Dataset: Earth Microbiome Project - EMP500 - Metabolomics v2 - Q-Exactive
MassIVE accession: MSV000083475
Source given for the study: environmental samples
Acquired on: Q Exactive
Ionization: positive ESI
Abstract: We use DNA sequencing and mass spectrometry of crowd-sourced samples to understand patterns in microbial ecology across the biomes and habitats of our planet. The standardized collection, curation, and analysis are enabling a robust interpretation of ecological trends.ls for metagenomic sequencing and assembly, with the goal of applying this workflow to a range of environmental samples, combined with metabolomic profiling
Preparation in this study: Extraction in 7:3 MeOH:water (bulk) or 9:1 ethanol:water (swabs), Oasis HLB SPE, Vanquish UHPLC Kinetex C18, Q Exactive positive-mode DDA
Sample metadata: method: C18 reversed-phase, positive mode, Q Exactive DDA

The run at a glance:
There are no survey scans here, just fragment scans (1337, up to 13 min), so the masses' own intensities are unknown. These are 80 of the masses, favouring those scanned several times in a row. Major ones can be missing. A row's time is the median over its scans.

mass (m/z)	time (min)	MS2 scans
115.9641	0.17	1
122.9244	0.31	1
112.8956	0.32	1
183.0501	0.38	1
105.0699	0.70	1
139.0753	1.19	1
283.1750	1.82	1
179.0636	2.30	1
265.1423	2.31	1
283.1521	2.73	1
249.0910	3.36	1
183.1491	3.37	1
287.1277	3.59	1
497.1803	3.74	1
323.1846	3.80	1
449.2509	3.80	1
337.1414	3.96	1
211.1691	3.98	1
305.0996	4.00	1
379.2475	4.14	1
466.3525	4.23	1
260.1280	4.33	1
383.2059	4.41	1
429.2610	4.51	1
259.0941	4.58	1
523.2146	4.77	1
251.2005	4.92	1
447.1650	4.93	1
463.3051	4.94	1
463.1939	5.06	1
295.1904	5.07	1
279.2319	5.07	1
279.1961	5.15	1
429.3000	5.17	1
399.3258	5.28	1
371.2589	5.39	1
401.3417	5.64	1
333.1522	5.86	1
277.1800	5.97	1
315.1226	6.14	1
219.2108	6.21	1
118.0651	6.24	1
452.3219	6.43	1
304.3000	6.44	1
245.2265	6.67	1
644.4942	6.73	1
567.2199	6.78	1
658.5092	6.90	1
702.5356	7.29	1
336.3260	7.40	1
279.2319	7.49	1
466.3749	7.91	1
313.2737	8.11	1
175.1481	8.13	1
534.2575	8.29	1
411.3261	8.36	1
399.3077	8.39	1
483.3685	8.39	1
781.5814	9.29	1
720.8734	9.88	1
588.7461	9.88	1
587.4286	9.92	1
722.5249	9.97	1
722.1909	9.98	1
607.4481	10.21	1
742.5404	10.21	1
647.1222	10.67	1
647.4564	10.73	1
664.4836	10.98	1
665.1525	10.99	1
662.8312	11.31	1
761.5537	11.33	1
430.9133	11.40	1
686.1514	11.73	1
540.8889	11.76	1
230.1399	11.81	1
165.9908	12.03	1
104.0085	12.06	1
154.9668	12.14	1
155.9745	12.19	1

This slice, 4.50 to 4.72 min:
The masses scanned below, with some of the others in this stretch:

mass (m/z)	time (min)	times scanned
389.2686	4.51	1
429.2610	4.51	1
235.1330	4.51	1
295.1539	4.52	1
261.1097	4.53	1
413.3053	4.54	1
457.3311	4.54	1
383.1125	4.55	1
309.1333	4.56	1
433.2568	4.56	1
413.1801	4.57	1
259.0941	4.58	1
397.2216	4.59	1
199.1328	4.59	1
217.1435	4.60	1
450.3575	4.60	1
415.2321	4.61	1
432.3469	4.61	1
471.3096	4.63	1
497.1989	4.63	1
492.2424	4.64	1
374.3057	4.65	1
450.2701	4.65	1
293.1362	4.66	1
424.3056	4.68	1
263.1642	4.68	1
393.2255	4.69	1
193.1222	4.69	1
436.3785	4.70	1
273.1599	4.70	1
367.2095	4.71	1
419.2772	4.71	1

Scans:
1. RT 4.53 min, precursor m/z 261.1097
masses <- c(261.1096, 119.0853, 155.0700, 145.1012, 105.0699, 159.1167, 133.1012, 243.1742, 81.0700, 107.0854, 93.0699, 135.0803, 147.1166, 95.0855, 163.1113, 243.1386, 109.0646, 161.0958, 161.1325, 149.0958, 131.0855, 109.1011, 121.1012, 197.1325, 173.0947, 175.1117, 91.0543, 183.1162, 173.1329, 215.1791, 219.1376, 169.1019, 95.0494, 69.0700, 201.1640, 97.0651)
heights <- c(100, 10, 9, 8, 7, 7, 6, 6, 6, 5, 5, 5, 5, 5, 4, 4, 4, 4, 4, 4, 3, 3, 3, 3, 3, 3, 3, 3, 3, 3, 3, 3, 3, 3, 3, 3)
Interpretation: Likely formula C13H18O4 ([M+Na]+, ion C13H18NaO4+).
Fragment ions:
m/z 69.0700 C5H9+
m/z 81.0700 C6H9+
m/z 91.0543 C7H7+
m/z 93.0699 C7H9+
m/z 95.0494 C6H7O+
m/z 95.0855 C7H11+
m/z 97.0651 C6H9O+
m/z 105.0699 C8H9+
m/z 107.0854 C8H11+
m/z 109.0646 C7H9O+
m/z 109.1011 C8H13+
m/z 119.0853 C9H11+
m/z 121.1012 C9H13+
m/z 131.0855 C10H11+
m/z 133.1012 C10H13+
m/z 135.0803 C9H11O+
m/z 145.1012 C11H13+
m/z 147.1166 C11H15+
m/z 149.0958 C10H13O+
m/z 155.0700 C8H11O3+
m/z 159.1167 C12H15+
m/z 161.0958 C11H13O+
m/z 163.1113 C11H15O+ (loss of C2H3NaO3)
m/z 169.1019 C13H13+
m/z 175.1117 C12H15O+ (loss of CH3NaO3)
m/z 261.1096 C13H18NaO4+ precursor

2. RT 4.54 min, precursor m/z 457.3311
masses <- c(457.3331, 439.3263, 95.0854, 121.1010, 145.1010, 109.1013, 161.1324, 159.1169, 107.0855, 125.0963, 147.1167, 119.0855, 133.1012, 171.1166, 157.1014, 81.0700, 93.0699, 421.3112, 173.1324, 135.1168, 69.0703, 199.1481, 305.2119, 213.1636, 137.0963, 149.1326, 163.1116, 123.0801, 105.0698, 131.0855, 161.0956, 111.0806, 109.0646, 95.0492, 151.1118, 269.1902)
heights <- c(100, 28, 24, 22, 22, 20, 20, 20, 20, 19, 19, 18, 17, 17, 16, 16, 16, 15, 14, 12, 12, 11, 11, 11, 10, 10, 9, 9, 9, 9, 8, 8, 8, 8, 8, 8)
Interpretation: The ion is C29H45O4+.
Fragment ions:
m/z 69.0703 C5H9+
m/z 81.0700 C6H9+
m/z 93.0699 C7H9+
m/z 95.0492 C6H7O+
m/z 95.0854 C7H11+
m/z 105.0698 C8H9+
m/z 107.0855 C8H11+
m/z 109.0646 C7H9O+
m/z 109.1013 C8H13+
m/z 111.0806 C7H11O+
m/z 119.0855 C9H11+
m/z 121.1010 C9H13+
m/z 123.0801 C8H11O+
m/z 125.0963 C8H13O+
m/z 131.0855 C10H11+
m/z 133.1012 C10H13+
m/z 135.1168 C10H15+
m/z 137.0963 C9H13O+
m/z 145.1010 C11H13+
m/z 147.1167 C11H15+
m/z 149.1326 C11H17+
m/z 151.1118 C10H15O+
m/z 157.1014 C12H13+
m/z 159.1169 C12H15+
m/z 161.0956 C11H13O+
m/z 161.1324 C12H17+
m/z 163.1116 C11H15O+
m/z 171.1166 C13H15+
m/z 173.1324 C13H17+
m/z 199.1481 C15H19+
m/z 213.1636 C16H21+
m/z 269.1902 C19H25O+
m/z 305.2119 C19H29O3+
m/z 421.3112 C29H41O2+ (loss of 2 H2O)
m/z 457.3331 C29H45O4+ precursor

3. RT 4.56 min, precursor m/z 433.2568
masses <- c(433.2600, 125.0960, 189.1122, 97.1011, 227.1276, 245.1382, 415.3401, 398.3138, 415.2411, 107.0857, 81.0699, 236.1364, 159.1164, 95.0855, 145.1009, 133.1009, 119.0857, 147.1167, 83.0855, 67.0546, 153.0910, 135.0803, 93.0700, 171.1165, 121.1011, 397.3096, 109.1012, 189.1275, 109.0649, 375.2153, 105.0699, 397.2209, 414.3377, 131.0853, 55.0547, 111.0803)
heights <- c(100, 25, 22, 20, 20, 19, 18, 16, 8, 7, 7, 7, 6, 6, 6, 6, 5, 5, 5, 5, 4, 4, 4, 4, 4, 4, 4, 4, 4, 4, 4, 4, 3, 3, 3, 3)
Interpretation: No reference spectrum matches. No confident formula. Small ions: 171.1165 C13H15+, 159.1164 C12H15+, 153.0910 C9H13O2+, 147.1167 C11H15+, 145.1009 C11H13+, 135.0803 C9H11O+, 133.1009 C10H13+, 131.0853 C10H11+, 125.0960 C8H13O+, 121.1011 C9H13+, 119.0857 C9H11+, 111.0803 C7H11O+, 109.1012 C8H13+, 109.0649 C7H9O+, 107.0857 C8H11+, 105.0699 C8H9+, 97.1011 C7H13+, 95.0855 C7H11+, 93.0700 C7H9+, 83.0855 C6H11+, 81.0699 C6H9+, 67.0546 C5H7+, 55.0547 C4H7+.

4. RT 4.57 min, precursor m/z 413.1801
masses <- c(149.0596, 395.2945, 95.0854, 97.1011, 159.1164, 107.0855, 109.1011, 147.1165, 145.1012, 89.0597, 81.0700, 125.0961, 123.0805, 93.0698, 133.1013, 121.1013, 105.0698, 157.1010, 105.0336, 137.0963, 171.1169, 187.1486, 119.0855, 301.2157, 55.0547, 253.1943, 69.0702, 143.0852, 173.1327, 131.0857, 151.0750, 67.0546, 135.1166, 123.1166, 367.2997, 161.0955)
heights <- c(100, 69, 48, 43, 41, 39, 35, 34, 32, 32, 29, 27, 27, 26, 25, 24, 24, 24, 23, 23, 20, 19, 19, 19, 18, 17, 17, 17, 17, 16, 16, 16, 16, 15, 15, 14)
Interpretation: Likely formula C20H28O9 ([M+H]+, ion C20H29O9+). This scan alone may not settle the call.
Fragment ions:
m/z 55.0547 C4H7+
m/z 67.0546 C5H7+
m/z 69.0702 C5H9+
m/z 81.0700 C6H9+
m/z 89.0597 C4H9O2+
m/z 93.0698 C7H9+
m/z 95.0854 C7H11+
m/z 97.1011 C7H13+
m/z 105.0336 C7H5O+
m/z 105.0698 C8H9+
m/z 107.0855 C8H11+
m/z 109.1011 C8H13+
m/z 119.0855 C9H11+
m/z 121.1013 C9H13+
m/z 123.0805 C8H11O+
m/z 123.1166 C9H15+
m/z 125.0961 C8H13O+
m/z 131.0857 C10H11+
m/z 133.1013 C10H13+
m/z 135.1166 C10H15+
m/z 137.0963 C9H13O+
m/z 143.0852 C11H11+
m/z 145.1012 C11H13+
m/z 147.1165 C11H15+
m/z 149.0596 C9H9O2+
m/z 151.0750 C9H11O2+
m/z 157.1010 C12H13+
m/z 159.1164 C12H15+
m/z 161.0955 C11H13O+
m/z 171.1169 C13H15+
m/z 173.1327 C13H17+
m/z 187.1486 C14H19+

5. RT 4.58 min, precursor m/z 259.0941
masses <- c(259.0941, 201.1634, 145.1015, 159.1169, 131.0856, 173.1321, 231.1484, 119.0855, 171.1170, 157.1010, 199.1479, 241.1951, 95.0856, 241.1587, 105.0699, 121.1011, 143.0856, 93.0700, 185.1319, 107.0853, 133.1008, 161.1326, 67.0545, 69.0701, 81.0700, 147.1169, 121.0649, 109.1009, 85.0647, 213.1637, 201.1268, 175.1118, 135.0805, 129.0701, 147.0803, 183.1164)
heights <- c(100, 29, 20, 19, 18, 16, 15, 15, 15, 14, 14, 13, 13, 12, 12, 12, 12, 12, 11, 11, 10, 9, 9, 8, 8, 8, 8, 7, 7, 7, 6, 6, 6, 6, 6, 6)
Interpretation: Best ion formula, uncertain: C13H16NaO4+.
Fragment ions:
m/z 67.0545 C5H7+
m/z 69.0701 C5H9+
m/z 81.0700 C6H9+
m/z 85.0647 C5H9O+
m/z 93.0700 C7H9+
m/z 95.0856 C7H11+
m/z 105.0699 C8H9+
m/z 107.0853 C8H11+
m/z 109.1009 C8H13+
m/z 119.0855 C9H11+
m/z 121.0649 C8H9O+
m/z 121.1011 C9H13+
m/z 129.0701 C10H9+
m/z 131.0856 C10H11+
m/z 133.1008 C10H13+
m/z 135.0805 C9H11O+
m/z 143.0856 C11H11+
m/z 145.1015 C11H13+
m/z 147.0803 C10H11O+
m/z 147.1169 C11H15+
m/z 157.1010 C12H13+
m/z 175.1118 C12H15O+ (loss of CHNaO3)
m/z 259.0941 C13H16NaO4+ precursor

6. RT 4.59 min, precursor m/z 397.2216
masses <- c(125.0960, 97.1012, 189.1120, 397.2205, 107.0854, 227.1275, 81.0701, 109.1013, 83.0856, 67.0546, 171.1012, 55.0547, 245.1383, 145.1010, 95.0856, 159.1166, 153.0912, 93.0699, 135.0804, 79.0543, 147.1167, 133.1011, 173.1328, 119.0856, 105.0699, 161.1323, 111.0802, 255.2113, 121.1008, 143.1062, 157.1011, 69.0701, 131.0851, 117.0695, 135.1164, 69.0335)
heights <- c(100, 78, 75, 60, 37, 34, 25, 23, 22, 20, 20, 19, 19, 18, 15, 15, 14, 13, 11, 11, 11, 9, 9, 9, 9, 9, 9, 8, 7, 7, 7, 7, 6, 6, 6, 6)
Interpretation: Best ion formula, uncertain: C21H33O7+. This ion alone may not settle the call.
Fragment ions:
m/z 55.0547 C4H7+
m/z 67.0546 C5H7+
m/z 69.0335 C4H5O+
m/z 69.0701 C5H9+
m/z 79.0543 C6H7+
m/z 81.0701 C6H9+
m/z 83.0856 C6H11+
m/z 93.0699 C7H9+
m/z 95.0856 C7H11+
m/z 97.1012 C7H13+
m/z 105.0699 C8H9+
m/z 107.0854 C8H11+
m/z 109.1013 C8H13+
m/z 111.0802 C7H11O+
m/z 117.0695 C9H9+
m/z 119.0856 C9H11+
m/z 121.1008 C9H13+
m/z 125.0960 C8H13O+
m/z 131.0851 C10H11+
m/z 133.1011 C10H13+
m/z 135.0804 C9H11O+
m/z 135.1164 C10H15+
m/z 143.1062 C8H15O2+
m/z 145.1010 C11H13+
m/z 147.1167 C11H15+
m/z 153.0912 C9H13O2+
m/z 157.1011 C12H13+
m/z 159.1166 C12H15+
m/z 161.1323 C12H17+
m/z 171.1012 C9H15O3+
m/z 173.1328 C13H17+
m/z 189.1120 C9H17O4+
m/z 227.1275 C12H19O4+
m/z 245.1383 C12H21O5+
m/z 255.2113 C19H27+
m/z 397.2205 C21H33O7+ precursor

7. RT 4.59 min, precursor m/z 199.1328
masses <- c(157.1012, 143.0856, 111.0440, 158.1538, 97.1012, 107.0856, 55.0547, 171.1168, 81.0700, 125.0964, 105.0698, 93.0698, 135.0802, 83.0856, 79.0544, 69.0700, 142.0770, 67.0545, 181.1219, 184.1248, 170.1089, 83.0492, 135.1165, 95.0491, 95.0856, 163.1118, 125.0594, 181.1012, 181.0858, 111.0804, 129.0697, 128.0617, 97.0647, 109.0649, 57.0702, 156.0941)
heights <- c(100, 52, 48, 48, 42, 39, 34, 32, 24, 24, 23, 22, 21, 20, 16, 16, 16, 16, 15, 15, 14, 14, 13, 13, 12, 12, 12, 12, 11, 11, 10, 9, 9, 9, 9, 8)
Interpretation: The ion is C11H19O3+.
Fragment ions:
m/z 55.0547 C4H7+
m/z 57.0702 C4H9+
m/z 67.0545 C5H7+
m/z 69.0700 C5H9+
m/z 79.0544 C6H7+
m/z 81.0700 C6H9+
m/z 83.0492 C5H7O+
m/z 83.0856 C6H11+
m/z 93.0698 C7H9+
m/z 95.0491 C6H7O+
m/z 95.0856 C7H11+
m/z 97.0647 C6H9O+
m/z 97.1012 C7H13+
m/z 105.0698 C8H9+
m/z 107.0856 C8H11+ (loss of C3H8O3)
m/z 109.0649 C7H9O+ (loss of C4H10O2)
m/z 111.0440 C6H7O2+ (loss of C5H12O)
m/z 111.0804 C7H11O+ (loss of C4H8O2)
m/z 125.0594 C7H9O2+ (loss of C4H10O)
m/z 125.0964 C8H13O+ (loss of C3H6O2)
m/z 129.0697 C10H9+
m/z 135.0802 C9H11O+
m/z 135.1165 C10H15+ (loss of CH2O2 + H2O)
m/z 163.1118 C11H15O+ (loss of 2 H2O)
m/z 181.1219 C11H17O2+ (loss of H2O)

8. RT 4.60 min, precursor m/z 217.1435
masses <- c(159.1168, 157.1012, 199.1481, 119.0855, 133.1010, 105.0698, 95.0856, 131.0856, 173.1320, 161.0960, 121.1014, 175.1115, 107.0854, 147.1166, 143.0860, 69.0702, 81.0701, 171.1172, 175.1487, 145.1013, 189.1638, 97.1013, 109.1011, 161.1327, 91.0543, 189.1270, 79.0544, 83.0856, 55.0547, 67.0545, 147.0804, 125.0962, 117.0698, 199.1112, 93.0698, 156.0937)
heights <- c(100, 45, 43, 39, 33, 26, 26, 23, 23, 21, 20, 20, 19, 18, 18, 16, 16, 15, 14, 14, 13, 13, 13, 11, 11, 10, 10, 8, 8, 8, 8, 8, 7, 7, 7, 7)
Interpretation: Likely formula C11H20O4 ([M+H]+, ion C11H21O4+).

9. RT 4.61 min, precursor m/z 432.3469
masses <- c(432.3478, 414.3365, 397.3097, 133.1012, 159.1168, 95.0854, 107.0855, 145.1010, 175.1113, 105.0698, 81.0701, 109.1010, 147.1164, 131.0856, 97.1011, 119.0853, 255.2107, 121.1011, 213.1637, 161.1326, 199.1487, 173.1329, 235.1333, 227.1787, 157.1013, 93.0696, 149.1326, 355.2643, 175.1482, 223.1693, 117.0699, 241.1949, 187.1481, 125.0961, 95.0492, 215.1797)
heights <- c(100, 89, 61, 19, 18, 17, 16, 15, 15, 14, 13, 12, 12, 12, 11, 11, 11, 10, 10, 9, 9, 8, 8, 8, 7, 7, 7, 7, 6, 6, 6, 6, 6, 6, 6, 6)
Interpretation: The ion is C27H46NO3+. Class: Steroids and steroid derivatives.
Fragment ions:
m/z 81.0701 C6H9+
m/z 93.0696 C7H9+
m/z 95.0492 C6H7O+
m/z 95.0854 C7H11+
m/z 97.1011 C7H13+
m/z 105.0698 C8H9+
m/z 107.0855 C8H11+
m/z 109.1010 C8H13+
m/z 117.0699 C9H9+
m/z 119.0853 C9H11+
m/z 121.1011 C9H13+
m/z 125.0961 C8H13O+
m/z 131.0856 C10H11+
m/z 133.1012 C10H13+
m/z 145.1010 C11H13+
m/z 147.1164 C11H15+
m/z 149.1326 C11H17+
m/z 157.1013 C12H13+
m/z 159.1168 C12H15+
m/z 161.1326 C12H17+
m/z 173.1329 C13H17+
m/z 175.1113 C12H15O+
m/z 175.1482 C13H19+
m/z 187.1481 C14H19+
m/z 199.1487 C15H19+
m/z 213.1637 C16H21+
m/z 215.1797 C16H23+
m/z 223.1693 C14H23O2+
m/z 227.1787 C17H23+
m/z 235.1333 C14H19O3+
m/z 241.1949 C18H25+
m/z 255.2107 C19H27+
m/z 397.3097 C27H41O2+ (loss of H2O + NH3)
m/z 414.3365 C27H44NO2+ (loss of H2O)
m/z 432.3478 C27H46NO3+ precursor

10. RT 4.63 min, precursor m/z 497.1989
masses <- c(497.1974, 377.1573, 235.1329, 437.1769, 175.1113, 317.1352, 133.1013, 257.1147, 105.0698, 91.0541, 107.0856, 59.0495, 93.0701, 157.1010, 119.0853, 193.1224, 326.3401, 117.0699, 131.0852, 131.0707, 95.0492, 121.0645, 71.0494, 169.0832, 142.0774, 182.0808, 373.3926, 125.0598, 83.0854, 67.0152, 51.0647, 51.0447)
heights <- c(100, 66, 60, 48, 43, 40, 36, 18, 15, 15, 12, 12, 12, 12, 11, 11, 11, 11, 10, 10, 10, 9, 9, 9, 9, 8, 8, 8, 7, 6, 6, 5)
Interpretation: Likely formula C22H34O11 ([M+Na]+, ion C22H34NaO11+).
Fragment ions:
m/z 59.0495 C3H7O+
m/z 67.0152 C2H4NaO+
m/z 71.0494 C4H7O+
m/z 83.0854 C6H11+
m/z 91.0541 C7H7+
m/z 93.0701 C7H9+
m/z 95.0492 C6H7O+
m/z 105.0698 C8H9+
m/z 107.0856 C8H11+
m/z 117.0699 C9H9+
m/z 119.0853 C9H11+
m/z 121.0645 C8H9O+
m/z 125.0598 C7H9O2+
m/z 131.0707 C6H11O3+
m/z 131.0852 C10H11+
m/z 133.1013 C10H13+
m/z 142.0774 C11H10+•
m/z 157.1010 C12H13+
m/z 169.0832 C7H14NaO3+
m/z 175.1113 C12H15O+
m/z 193.1224 C12H17O2+
m/z 235.1329 C14H19O3+
m/z 257.1147 C14H18NaO3+
m/z 317.1352 C16H22NaO5+
m/z 377.1573 C18H26NaO7+
m/z 437.1769 C20H30NaO9+ (loss of C2H4O2)
m/z 497.1974 C22H34NaO11+ precursor

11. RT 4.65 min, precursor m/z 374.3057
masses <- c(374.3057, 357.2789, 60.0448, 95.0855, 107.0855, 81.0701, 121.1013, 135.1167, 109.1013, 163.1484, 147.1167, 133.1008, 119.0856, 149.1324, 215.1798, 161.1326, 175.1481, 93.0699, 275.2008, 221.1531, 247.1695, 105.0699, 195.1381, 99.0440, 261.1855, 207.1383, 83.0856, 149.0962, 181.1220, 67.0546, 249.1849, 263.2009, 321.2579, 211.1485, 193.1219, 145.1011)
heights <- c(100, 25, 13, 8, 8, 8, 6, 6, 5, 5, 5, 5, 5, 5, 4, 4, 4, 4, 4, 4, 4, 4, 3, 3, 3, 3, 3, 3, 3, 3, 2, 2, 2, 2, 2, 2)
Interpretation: The ion is C24H40NO2+. Class: Steroids and steroid derivatives.
Fragment ions:
m/z 60.0448 C2H6NO+
m/z 67.0546 C5H7+
m/z 81.0701 C6H9+
m/z 83.0856 C6H11+
m/z 93.0699 C7H9+
m/z 95.0855 C7H11+
m/z 99.0440 C5H7O2+
m/z 105.0699 C8H9+
m/z 107.0855 C8H11+
m/z 109.1013 C8H13+
m/z 119.0856 C9H11+
m/z 121.1013 C9H13+
m/z 133.1008 C10H13+
m/z 135.1167 C10H15+
m/z 145.1011 C11H13+
m/z 147.1167 C11H15+
m/z 149.0962 C10H13O+
m/z 149.1324 C11H17+
m/z 161.1326 C12H17+
m/z 163.1484 C12H19+
m/z 175.1481 C13H19+
m/z 181.1220 C11H17O2+
m/z 193.1219 C12H17O2+
m/z 195.1381 C12H19O2+
m/z 207.1383 C13H19O2+
m/z 215.1798 C16H23+
m/z 221.1531 C14H21O2+
m/z 247.1695 C16H23O2+
m/z 249.1849 C16H25O2+
m/z 261.1855 C17H25O2+
m/z 263.2009 C17H27O2+
m/z 275.2008 C18H27O2+ (loss of C6H13N)
m/z 321.2579 C24H33+ (loss of 2 H2O + NH3)
m/z 357.2789 C24H37O2+ (loss of NH3)
m/z 374.3057 C24H40NO2+ precursor

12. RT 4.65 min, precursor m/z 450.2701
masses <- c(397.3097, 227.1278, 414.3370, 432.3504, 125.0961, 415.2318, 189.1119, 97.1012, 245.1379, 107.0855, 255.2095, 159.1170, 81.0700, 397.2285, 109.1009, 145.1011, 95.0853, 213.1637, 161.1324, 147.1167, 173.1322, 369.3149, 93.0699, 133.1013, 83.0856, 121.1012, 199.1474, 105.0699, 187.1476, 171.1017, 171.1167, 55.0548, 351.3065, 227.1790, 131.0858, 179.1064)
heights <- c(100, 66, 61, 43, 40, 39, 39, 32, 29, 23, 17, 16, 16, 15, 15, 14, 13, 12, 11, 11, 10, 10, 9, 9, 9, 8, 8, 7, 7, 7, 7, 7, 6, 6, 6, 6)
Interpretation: The ion is C21H40NO9+. Class: Glycerolipids. This scan alone may not settle the call.
Fragment ions:
m/z 55.0548 C4H7+
m/z 81.0700 C6H9+
m/z 83.0856 C6H11+
m/z 93.0699 C7H9+
m/z 95.0853 C7H11+
m/z 97.1012 C7H13+
m/z 105.0699 C8H9+
m/z 107.0855 C8H11+
m/z 109.1009 C8H13+
m/z 121.1012 C9H13+
m/z 125.0961 C8H13O+
m/z 131.0858 C10H11+
m/z 133.1013 C10H13+
m/z 145.1011 C11H13+
m/z 147.1167 C11H15+
m/z 159.1170 C12H15+
m/z 161.1324 C12H17+
m/z 171.1017 C9H15O3+
m/z 171.1167 C13H15+
m/z 173.1322 C13H17+
m/z 179.1064 C11H15O2+
m/z 187.1476 C14H19+
m/z 189.1119 C9H17O4+
m/z 199.1474 C15H19+
m/z 213.1637 C16H21+
m/z 227.1278 C12H19O4+
m/z 227.1790 C17H23+
m/z 245.1379 C12H21O5+
m/z 415.2318 C21H35O8+ (loss of H2O + NH3)

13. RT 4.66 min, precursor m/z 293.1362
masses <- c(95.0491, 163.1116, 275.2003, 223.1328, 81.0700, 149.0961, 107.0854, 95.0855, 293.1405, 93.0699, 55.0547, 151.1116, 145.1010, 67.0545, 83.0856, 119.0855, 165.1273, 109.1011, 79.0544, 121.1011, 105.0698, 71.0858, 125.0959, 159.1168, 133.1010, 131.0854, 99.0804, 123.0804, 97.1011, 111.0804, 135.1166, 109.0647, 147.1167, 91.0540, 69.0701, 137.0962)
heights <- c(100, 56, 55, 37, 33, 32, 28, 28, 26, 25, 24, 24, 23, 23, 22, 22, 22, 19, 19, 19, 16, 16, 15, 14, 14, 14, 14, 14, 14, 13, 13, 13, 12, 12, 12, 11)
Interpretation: Best ion formula, uncertain: C14H22NaO5+. This scan alone may not settle the call.
Fragment ions:
m/z 55.0547 C4H7+
m/z 67.0545 C5H7+
m/z 69.0701 C5H9+
m/z 71.0858 C5H11+
m/z 79.0544 C6H7+
m/z 81.0700 C6H9+
m/z 83.0856 C6H11+
m/z 91.0540 C7H7+
m/z 93.0699 C7H9+
m/z 95.0491 C6H7O+
m/z 95.0855 C7H11+
m/z 97.1011 C7H13+
m/z 99.0804 C6H11O+
m/z 105.0698 C8H9+
m/z 107.0854 C8H11+
m/z 109.0647 C7H9O+
m/z 109.1011 C8H13+
m/z 111.0804 C7H11O+
m/z 119.0855 C9H11+
m/z 121.1011 C9H13+
m/z 123.0804 C8H11O+
m/z 125.0959 C8H13O+
m/z 131.0854 C10H11+
m/z 133.1010 C10H13+
m/z 135.1166 C10H15+
m/z 137.0962 C9H13O+
m/z 145.1010 C11H13+
m/z 147.1167 C11H15+
m/z 149.0961 C10H13O+
m/z 151.1116 C10H15O+
m/z 159.1168 C12H15+
m/z 163.1116 C11H15O+
m/z 165.1273 C11H17O+
m/z 223.1328 C13H19O3+ (loss of CH3NaO2)

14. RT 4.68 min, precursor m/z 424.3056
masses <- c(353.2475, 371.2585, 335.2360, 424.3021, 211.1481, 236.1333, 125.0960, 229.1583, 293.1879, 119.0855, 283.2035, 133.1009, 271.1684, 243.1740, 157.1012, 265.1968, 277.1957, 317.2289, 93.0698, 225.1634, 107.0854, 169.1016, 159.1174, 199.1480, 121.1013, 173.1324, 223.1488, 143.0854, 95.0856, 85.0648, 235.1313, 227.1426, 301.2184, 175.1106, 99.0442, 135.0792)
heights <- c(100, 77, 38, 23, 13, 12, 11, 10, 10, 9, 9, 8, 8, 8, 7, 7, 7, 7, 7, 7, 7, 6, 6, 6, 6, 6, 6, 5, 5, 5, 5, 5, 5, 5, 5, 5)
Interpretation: Likely 3-Dehydrocholic acid, CC(CCC(=O)O)C1CCC2C3C(O)CC4CC(=O)CCC4(C)C3CC(O)C12C or a close isomer (C24H38O5, [M+NH4]+). Class: Steroids and steroid derivatives.
Fragment ions:
m/z 85.0648 C5H9O+
m/z 93.0698 C7H9+
m/z 95.0856 C7H11+
m/z 99.0442 C5H7O2+
m/z 107.0854 C8H11+
m/z 119.0855 C9H11+
m/z 121.1013 C9H13+
m/z 125.0960 C8H13O+
m/z 133.1009 C10H13+
m/z 143.0854 C11H11+
m/z 157.1012 C12H13+
m/z 159.1174 C12H15+
m/z 169.1016 C13H13+
m/z 173.1324 C13H17+
m/z 199.1480 C15H19+
m/z 211.1481 C16H19+
m/z 223.1488 C17H19+
m/z 225.1634 C17H21+
m/z 227.1426 C16H19O+
m/z 229.1583 C16H21O+
m/z 277.1957 C21H25+
m/z 335.2360 C24H31O+
m/z 353.2475 C24H33O2+
m/z 371.2585 C24H35O3+ (loss of 2 H2O + NH3)
m/z 424.3021 C24H42NO5+ precursor
Possible structures for C24H38O5 [M+NH4]+ (probability):
3-Dehydrocholic acid, CC(CCC(=O)O)C1CCC2C3C(O)CC4CC(=O)CCC4(C)C3CC(O)C12C 0.37
other 0.63

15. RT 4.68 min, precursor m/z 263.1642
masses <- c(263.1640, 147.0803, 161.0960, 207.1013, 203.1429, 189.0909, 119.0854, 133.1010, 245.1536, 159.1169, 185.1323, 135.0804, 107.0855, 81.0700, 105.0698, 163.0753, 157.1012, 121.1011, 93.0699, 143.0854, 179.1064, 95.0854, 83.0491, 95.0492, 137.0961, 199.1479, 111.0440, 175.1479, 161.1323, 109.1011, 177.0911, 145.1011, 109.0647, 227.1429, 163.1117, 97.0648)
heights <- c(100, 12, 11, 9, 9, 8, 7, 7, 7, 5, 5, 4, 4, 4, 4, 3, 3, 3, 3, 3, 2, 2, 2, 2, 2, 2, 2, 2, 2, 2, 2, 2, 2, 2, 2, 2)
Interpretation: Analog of Eremofortin B (CC(C)=C1CC2(C)C(=CC1=O)C1OC1C(O)C2C); mass difference +14.0157, +CH2. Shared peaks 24, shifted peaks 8. Ion C16H23O3+, neutral C16H22O3. The formula is firmer than the structure.
Fragment ions:
m/z 93.0699 C7H9+
m/z 95.0854 C7H11+
m/z 105.0698 C8H9+
m/z 107.0855 C8H11+
m/z 109.0647 C7H9O+
m/z 109.1011 C8H13+
m/z 119.0854 C9H11+
m/z 121.1011 C9H13+
m/z 133.1010 C10H13+
m/z 135.0804 C9H11O+
m/z 137.0961 C9H13O+
m/z 143.0854 C11H11+
m/z 145.1011 C11H13+
m/z 147.0803 C10H11O+
m/z 157.1012 C12H13+
m/z 159.1169 C12H15+
m/z 161.0960 C11H13O+
m/z 161.1323 C12H17+
m/z 163.0753 C10H11O2+
m/z 163.1117 C11H15O+
m/z 175.1479 C13H19+ (loss of C3H4O3)
m/z 177.0911 C11H13O2+ (loss of C5H10O)
m/z 179.1064 C11H15O2+ (loss of C5H8O)
m/z 185.1323 C14H17+ (loss of C2H6O3)
m/z 189.0909 C12H13O2+ (loss of C4H10O)
m/z 199.1479 C15H19+ (loss of CH2O2 + H2O)
m/z 203.1429 C14H19O+ (loss of C2H4O2)
m/z 207.1013 C12H15O3+ (loss of C4H8)
m/z 227.1429 C16H19O+ (loss of 2 H2O)
m/z 245.1536 C16H21O2+ (loss of H2O)
m/z 263.1640 C16H23O3+ precursor

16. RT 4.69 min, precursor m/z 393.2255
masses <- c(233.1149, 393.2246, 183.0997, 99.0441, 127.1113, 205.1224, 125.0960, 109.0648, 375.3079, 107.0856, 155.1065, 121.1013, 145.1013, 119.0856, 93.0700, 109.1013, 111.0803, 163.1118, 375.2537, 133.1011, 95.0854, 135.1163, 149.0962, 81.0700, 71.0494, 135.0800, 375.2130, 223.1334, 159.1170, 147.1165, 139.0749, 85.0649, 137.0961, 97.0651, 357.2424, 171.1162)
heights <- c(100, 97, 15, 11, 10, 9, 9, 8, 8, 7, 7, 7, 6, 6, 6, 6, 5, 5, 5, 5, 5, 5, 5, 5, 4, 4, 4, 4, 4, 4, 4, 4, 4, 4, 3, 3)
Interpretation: Likely formula C20H34O6 ([M+Na]+, ion C20H34NaO6+).
Fragment ions:
m/z 71.0494 C4H7O+
m/z 81.0700 C6H9+
m/z 93.0700 C7H9+
m/z 95.0854 C7H11+
m/z 99.0441 C5H7O2+
m/z 107.0856 C8H11+
m/z 109.0648 C7H9O+
m/z 109.1013 C8H13+
m/z 111.0803 C7H11O+
m/z 119.0856 C9H11+
m/z 121.1013 C9H13+
m/z 125.0960 C8H13O+
m/z 127.1113 C8H15O+
m/z 133.1011 C10H13+
m/z 135.0800 C9H11O+
m/z 135.1163 C10H15+
m/z 145.1013 C11H13+
m/z 149.0962 C10H13O+
m/z 155.1065 C9H15O2+
m/z 163.1118 C11H15O+
m/z 183.0997 C8H16NaO3+
m/z 205.1224 C13H17O2+
m/z 223.1334 C13H19O3+
m/z 233.1149 C12H18NaO3+
m/z 375.2130 C20H32NaO5+ (loss of H2O)
m/z 393.2246 C20H34NaO6+ precursor

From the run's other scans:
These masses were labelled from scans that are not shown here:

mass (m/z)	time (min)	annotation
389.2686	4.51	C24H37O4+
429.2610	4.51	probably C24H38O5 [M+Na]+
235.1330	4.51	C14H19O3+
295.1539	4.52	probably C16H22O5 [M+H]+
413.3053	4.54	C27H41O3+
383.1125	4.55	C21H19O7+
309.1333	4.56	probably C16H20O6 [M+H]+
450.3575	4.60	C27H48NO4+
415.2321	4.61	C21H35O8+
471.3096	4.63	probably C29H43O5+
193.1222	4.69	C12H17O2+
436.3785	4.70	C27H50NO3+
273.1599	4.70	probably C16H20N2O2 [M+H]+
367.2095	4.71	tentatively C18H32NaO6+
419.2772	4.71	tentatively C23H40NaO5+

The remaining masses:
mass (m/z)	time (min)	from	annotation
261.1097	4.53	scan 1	probably C13H18O4 [M+Na]+
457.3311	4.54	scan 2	C29H45O4+
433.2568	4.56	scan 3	unlabelled
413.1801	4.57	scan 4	probably C20H28O9 [M+H]+
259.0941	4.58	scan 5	tentatively C13H16NaO4+
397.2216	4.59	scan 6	tentatively C21H33O7+
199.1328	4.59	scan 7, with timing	probably [M+H-H2O]+ of the molecule that gives 217.1435 (C11H20O4)
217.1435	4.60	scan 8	probably C11H20O4 [M+H]+
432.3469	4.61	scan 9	C27H46NO3+
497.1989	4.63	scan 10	probably C22H34O11 [M+Na]+
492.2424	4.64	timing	probably [M+NH4]+ of the molecule that gives 497.1989 (C22H34O11)
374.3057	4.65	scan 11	C24H40NO2+
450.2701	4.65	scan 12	probably C21H40NO9+
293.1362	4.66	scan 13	tentatively C14H22NaO5+
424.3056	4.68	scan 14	likely 3-Dehydrocholic acid or an isomer, C24H38O5 [M+NH4]+
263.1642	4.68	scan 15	C16H23O3+
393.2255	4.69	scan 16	probably C20H34O6 [M+Na]+

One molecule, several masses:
- At 4.60 min, 2 masses probably come from one molecule, C11H20O4: 217.1435 [M+H]+ and 199.1328 [M+H-H2O]+.
- At 4.63 min, 2 masses probably come from one molecule, C22H34O11: 497.1989 [M+Na]+ and 492.2424 [M+NH4]+.